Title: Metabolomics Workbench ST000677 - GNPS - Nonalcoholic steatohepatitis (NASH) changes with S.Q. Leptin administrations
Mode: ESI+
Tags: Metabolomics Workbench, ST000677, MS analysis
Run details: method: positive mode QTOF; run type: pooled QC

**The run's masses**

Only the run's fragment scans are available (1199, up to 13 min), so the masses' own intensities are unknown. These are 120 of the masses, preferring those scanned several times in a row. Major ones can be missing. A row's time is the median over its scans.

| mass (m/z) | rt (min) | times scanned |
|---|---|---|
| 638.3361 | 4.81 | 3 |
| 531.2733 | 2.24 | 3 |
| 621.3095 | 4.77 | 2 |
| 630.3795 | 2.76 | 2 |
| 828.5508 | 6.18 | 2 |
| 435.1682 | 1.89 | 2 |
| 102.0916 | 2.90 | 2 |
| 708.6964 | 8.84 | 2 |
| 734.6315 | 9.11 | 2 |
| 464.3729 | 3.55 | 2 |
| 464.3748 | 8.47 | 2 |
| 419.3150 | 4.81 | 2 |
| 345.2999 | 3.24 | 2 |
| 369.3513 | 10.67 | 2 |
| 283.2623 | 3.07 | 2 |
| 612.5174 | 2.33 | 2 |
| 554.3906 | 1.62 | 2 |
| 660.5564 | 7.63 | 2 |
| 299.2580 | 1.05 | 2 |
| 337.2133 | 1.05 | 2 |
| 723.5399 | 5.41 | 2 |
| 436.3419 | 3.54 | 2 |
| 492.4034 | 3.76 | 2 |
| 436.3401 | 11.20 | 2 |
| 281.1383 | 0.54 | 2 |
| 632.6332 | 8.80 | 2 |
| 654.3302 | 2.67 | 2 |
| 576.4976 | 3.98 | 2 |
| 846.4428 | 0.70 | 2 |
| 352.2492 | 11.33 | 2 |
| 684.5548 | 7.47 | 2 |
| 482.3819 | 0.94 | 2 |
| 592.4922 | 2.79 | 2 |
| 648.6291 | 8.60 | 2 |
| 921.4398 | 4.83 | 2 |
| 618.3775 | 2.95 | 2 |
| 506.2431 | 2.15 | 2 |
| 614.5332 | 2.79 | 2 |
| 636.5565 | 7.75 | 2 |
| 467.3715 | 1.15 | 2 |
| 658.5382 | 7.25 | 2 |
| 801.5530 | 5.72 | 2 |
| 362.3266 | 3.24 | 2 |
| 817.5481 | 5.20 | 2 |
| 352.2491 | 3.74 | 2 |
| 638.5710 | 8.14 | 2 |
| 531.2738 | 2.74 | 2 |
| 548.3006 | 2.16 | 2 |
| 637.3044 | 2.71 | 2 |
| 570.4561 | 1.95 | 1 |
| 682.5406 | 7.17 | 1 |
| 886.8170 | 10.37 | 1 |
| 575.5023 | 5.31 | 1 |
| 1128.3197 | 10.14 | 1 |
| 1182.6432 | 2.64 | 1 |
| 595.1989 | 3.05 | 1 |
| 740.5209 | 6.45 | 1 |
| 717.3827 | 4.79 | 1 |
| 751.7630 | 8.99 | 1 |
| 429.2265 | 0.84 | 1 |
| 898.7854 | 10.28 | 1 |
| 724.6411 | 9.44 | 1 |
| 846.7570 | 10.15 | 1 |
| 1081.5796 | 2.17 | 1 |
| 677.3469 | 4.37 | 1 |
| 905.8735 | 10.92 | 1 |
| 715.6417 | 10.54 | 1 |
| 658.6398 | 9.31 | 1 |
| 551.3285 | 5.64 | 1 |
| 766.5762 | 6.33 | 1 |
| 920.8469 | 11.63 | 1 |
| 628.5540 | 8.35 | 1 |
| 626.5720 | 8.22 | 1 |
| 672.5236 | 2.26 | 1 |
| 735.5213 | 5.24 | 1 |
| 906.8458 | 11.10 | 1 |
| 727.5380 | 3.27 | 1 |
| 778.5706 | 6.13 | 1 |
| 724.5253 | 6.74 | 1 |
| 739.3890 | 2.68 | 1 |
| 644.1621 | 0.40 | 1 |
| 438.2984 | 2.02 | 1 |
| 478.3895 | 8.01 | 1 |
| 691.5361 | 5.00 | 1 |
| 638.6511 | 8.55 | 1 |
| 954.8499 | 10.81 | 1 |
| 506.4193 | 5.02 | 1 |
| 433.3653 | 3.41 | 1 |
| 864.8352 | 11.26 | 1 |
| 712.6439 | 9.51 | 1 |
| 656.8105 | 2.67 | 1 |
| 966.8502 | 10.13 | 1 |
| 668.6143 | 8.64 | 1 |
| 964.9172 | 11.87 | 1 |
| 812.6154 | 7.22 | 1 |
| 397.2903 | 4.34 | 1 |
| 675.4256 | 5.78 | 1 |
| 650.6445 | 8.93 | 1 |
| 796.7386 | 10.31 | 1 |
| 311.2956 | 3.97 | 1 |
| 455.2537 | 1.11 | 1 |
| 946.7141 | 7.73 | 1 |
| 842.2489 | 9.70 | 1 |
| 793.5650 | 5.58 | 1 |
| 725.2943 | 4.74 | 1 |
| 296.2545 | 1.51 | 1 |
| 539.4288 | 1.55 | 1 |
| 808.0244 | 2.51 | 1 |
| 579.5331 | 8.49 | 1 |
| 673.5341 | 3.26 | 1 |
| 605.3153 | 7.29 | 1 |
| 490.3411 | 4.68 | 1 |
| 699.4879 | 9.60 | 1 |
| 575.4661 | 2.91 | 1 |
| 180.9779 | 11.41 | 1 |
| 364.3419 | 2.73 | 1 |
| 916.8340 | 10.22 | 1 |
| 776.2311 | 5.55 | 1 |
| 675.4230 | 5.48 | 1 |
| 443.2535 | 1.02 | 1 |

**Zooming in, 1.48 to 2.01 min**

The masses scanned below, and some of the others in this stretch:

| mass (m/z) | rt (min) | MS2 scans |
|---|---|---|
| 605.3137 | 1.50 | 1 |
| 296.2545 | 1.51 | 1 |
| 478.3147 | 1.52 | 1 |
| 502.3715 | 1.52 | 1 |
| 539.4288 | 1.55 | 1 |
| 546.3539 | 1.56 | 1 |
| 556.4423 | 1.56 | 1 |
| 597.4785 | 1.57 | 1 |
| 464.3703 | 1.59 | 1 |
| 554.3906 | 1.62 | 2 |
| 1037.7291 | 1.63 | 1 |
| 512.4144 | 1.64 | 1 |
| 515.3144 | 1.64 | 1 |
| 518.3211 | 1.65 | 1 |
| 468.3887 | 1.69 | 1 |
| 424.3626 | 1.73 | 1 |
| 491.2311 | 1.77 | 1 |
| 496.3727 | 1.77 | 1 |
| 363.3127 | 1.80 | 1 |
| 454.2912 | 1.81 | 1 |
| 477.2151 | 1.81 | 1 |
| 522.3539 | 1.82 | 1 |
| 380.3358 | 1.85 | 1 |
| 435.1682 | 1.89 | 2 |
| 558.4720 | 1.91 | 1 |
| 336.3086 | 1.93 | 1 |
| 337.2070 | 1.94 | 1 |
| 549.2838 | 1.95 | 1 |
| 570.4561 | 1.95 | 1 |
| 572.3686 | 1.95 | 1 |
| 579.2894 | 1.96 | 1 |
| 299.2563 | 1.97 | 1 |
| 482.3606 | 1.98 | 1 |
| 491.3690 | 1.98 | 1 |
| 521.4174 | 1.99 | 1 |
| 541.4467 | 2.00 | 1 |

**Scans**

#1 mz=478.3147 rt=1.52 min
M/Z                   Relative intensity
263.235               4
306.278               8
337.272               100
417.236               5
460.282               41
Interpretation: Formula candidates: C27H44NO6+ 0.33.

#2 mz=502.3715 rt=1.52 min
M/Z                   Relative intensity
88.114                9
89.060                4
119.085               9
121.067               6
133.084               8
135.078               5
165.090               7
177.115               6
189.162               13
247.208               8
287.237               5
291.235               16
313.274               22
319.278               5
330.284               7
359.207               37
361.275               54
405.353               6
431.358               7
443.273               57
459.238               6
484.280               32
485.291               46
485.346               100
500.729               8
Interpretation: Ion formula probably C27H52NO7+. A better scan would help confirm this.

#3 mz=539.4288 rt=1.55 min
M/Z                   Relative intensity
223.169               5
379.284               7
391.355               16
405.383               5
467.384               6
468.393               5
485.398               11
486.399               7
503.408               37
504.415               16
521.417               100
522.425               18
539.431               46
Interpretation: Likely formula C32H58O6 ([M+H]+, ion C32H59O6+).
Peak assignments:
  223.169 C14H23O2+
  379.284 C23H39O4+
  391.355 C26H47O2+
  485.398 C32H53O3+
  503.408 C32H55O4+
  504.415 C32H56O4+•
  521.417 C32H57O5+
  522.425 C32H58O5+•
  539.431 C32H59O6+ (precursor)
Candidates for C32H58O6 [M+H]+, with the chance of each:
  0.11 13,20-dioxodotriacontanedioic acid, O=C(O)CCCCCCCCCCCC(=O)CCCCCCC(=O)CCCCCCCCCCCC(=O)O
  0.89 none of these

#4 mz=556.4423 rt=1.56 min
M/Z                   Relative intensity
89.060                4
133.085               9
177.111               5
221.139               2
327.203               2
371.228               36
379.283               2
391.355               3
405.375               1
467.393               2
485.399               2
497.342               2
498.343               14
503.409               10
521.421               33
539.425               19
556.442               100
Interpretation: [M+NH4]+ of C28H58O9; a weak lead is Octaethylene glycol monododecyl ether, CCCCCCCCCCCCOCCOCCOCCOCCOCCOCCOCCOCCO or something close to it.

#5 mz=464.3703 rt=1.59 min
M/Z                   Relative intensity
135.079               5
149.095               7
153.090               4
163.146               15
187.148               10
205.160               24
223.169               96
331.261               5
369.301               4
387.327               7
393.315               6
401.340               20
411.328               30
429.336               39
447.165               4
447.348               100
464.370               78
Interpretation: Likely formula C28H46O4 ([M+NH4]+, ion C28H50NO4+).
Peak assignments:
  135.079 C9H11O+
  149.095 C10H13O+
  153.090 C9H13O2+
  187.148 C14H19+
  205.160 C14H21O+
  223.169 C14H23O2+
  331.261 C22H35O2+
  369.301 C22H41O4+
  387.327 C26H43O2+
  393.315 C28H41O+
  401.340 C27H45O2+
  411.328 C28H43O2+
  429.336 C28H45O3+
  447.348 C28H47O4+
  464.370 C28H50NO4+ (precursor)

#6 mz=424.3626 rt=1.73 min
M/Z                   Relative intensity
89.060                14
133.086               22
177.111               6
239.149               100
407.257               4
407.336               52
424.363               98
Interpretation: Likely Laureth-5, CCCCCCCCCCCCOCCOCCOCCOCCOCCO or a close isomer (C22H46O6, [M+NH4]+). Likely class: Organooxygen compounds.
Peak assignments:
  239.149 C10H23O6+
  407.336 C22H47O6+
  424.363 C22H50NO6+ (precursor)

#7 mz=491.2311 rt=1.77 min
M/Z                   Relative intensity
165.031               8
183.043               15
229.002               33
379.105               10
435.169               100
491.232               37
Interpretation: Ion formula probably C23H41O7P2+. Likely class: Benzene and substituted derivatives.
Peak assignments:
  165.031 C5H10O4P+
  183.043 C12H7O2+
  229.002 C5H11O6P2+
  379.105 C15H25O7P2+
  435.169 C19H33O7P2+
  491.232 C23H41O7P2+ (precursor)

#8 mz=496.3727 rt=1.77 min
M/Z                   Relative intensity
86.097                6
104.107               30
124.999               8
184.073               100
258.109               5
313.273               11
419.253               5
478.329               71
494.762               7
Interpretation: Likely formula C25H54NO6P ([M+H]+, ion C25H55NO6P+). Likely class: Glycerophospholipids.
Peak assignments:
  86.097 C5H12N+
  104.107 C5H14NO+
  124.999 C2H6O4P+
  184.073 C5H15NO4P+
  258.109 C8H21NO6P+
  313.273 C19H37O3+

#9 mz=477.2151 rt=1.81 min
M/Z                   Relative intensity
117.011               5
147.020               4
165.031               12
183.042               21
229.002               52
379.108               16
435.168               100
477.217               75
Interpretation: Ion formula probably C22H39O7P2+. Likely class: Benzene and substituted derivatives.
Peak assignments:
  147.020 C5H8O3P+
  165.031 C5H10O4P+
  229.002 C5H11O6P2+
  379.108 C15H25O7P2+
  435.168 C19H33O7P2+
  477.217 C22H39O7P2+ (precursor)

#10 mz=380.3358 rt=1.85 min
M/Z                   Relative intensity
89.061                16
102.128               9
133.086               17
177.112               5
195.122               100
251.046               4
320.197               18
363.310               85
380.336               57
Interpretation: Likely 3,6,9,12-Tetraoxatetracosan-1-ol, CCCCCCCCCCCCOCCOCCOCCOCCO or a close isomer (C20H42O5, [M+NH4]+). Likely class: Organooxygen compounds.
Peak assignments:
  195.122 C8H19O5+
  363.310 C20H43O5+
  380.336 C20H46NO5+ (precursor)

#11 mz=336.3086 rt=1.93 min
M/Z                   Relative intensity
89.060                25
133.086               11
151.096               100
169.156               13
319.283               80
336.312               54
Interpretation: [M+NH4]+ of C18H38O4; a weak lead is Triethylene Glycol Monododecyl Ether, CCCCCCCCCCCCOCCOCCOCCO or something close to it. Likely class: Organooxygen compounds.
Peak assignments:
  151.096 C6H15O4+
  319.283 C18H39O4+
  336.312 C18H42NO4+ (precursor)

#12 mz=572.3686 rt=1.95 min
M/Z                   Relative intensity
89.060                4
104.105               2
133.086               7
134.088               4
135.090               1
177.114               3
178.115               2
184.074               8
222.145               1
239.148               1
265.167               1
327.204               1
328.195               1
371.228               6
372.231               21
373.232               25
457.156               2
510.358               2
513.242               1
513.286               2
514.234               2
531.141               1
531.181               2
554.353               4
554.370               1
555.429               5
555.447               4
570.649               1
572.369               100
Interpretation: Likely formula C30H54NO7P ([M+H]+, ion C30H55NO7P+). Likely class: Glycerophospholipids.
Peak assignments:
  184.074 C5H15NO4P+
  372.231 C19H35NO4P+
  373.232 C16H38O7P+
  572.369 C30H55NO7P+ (precursor)

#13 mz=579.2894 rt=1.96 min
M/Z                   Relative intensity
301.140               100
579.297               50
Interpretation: Ion formula probably C32H44NaO8+.
Peak assignments:
  301.140 C16H22NaO4+
  579.297 C32H44NaO8+ (precursor)

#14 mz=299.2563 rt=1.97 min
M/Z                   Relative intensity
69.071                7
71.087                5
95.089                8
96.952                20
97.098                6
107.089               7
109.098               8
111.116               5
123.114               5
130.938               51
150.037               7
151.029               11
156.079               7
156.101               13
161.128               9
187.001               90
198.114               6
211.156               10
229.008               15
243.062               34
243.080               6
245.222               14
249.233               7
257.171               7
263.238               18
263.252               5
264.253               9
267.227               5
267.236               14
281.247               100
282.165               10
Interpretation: Ion formula probably C18H35O3+. A better scan would help confirm this.

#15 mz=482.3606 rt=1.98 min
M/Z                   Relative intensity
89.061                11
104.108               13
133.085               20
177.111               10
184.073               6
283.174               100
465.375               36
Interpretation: Ion formula probably C24H53NO6P+.

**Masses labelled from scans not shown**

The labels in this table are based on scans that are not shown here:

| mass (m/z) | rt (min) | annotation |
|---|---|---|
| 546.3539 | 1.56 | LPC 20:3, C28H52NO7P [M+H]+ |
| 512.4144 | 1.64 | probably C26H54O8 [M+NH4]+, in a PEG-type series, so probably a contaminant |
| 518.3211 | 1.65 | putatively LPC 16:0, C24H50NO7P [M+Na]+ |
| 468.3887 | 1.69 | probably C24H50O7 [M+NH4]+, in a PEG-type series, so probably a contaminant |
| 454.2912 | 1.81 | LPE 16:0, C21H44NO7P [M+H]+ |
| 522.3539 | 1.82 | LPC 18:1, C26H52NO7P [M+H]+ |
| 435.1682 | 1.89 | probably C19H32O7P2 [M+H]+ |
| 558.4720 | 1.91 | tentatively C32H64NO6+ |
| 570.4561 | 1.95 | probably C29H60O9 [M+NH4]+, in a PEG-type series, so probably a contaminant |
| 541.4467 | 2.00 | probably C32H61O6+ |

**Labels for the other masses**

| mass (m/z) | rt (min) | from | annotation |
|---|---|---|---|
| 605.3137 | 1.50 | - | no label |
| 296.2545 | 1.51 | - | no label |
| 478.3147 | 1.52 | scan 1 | no label |
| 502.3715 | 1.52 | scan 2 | tentatively C27H52NO7+ |
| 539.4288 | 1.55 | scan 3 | probably C32H58O6 [M+H]+ |
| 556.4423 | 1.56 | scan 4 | tentatively Octaethylene glycol monododecyl ether or an isomer, C28H58O9 [M+NH4]+, usually a lab contaminant |
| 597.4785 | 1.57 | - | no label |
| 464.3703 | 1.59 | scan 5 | probably C28H46O4 [M+NH4]+ |
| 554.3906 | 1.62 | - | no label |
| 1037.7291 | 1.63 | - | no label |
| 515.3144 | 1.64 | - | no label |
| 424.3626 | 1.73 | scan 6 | likely Laureth-5 or an isomer, C22H46O6 [M+NH4]+, usually a lab contaminant |
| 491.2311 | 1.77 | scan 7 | tentatively C23H41O7P2+ |
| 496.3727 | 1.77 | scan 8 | probably C25H54NO6P [M+H]+ |
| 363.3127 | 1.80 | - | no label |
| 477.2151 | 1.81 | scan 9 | tentatively C22H39O7P2+ |
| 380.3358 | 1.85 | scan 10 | likely 3,6,9,12-Tetraoxatetracosan-1-ol or an isomer, C20H42O5 [M+NH4]+, usually a lab contaminant |
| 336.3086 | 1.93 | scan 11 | tentatively Triethylene Glycol Monododecyl Ether or an isomer, C18H38O4 [M+NH4]+, usually a lab contaminant |
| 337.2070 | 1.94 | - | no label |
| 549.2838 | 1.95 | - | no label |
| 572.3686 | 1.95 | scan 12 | probably C30H54NO7P [M+H]+ |
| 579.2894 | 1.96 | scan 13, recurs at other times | tentatively C32H44NaO8+ (perhaps background, or a peak's tail) |
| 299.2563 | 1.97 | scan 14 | tentatively C18H35O3+ |
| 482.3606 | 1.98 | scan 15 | tentatively C24H53NO6P+ |
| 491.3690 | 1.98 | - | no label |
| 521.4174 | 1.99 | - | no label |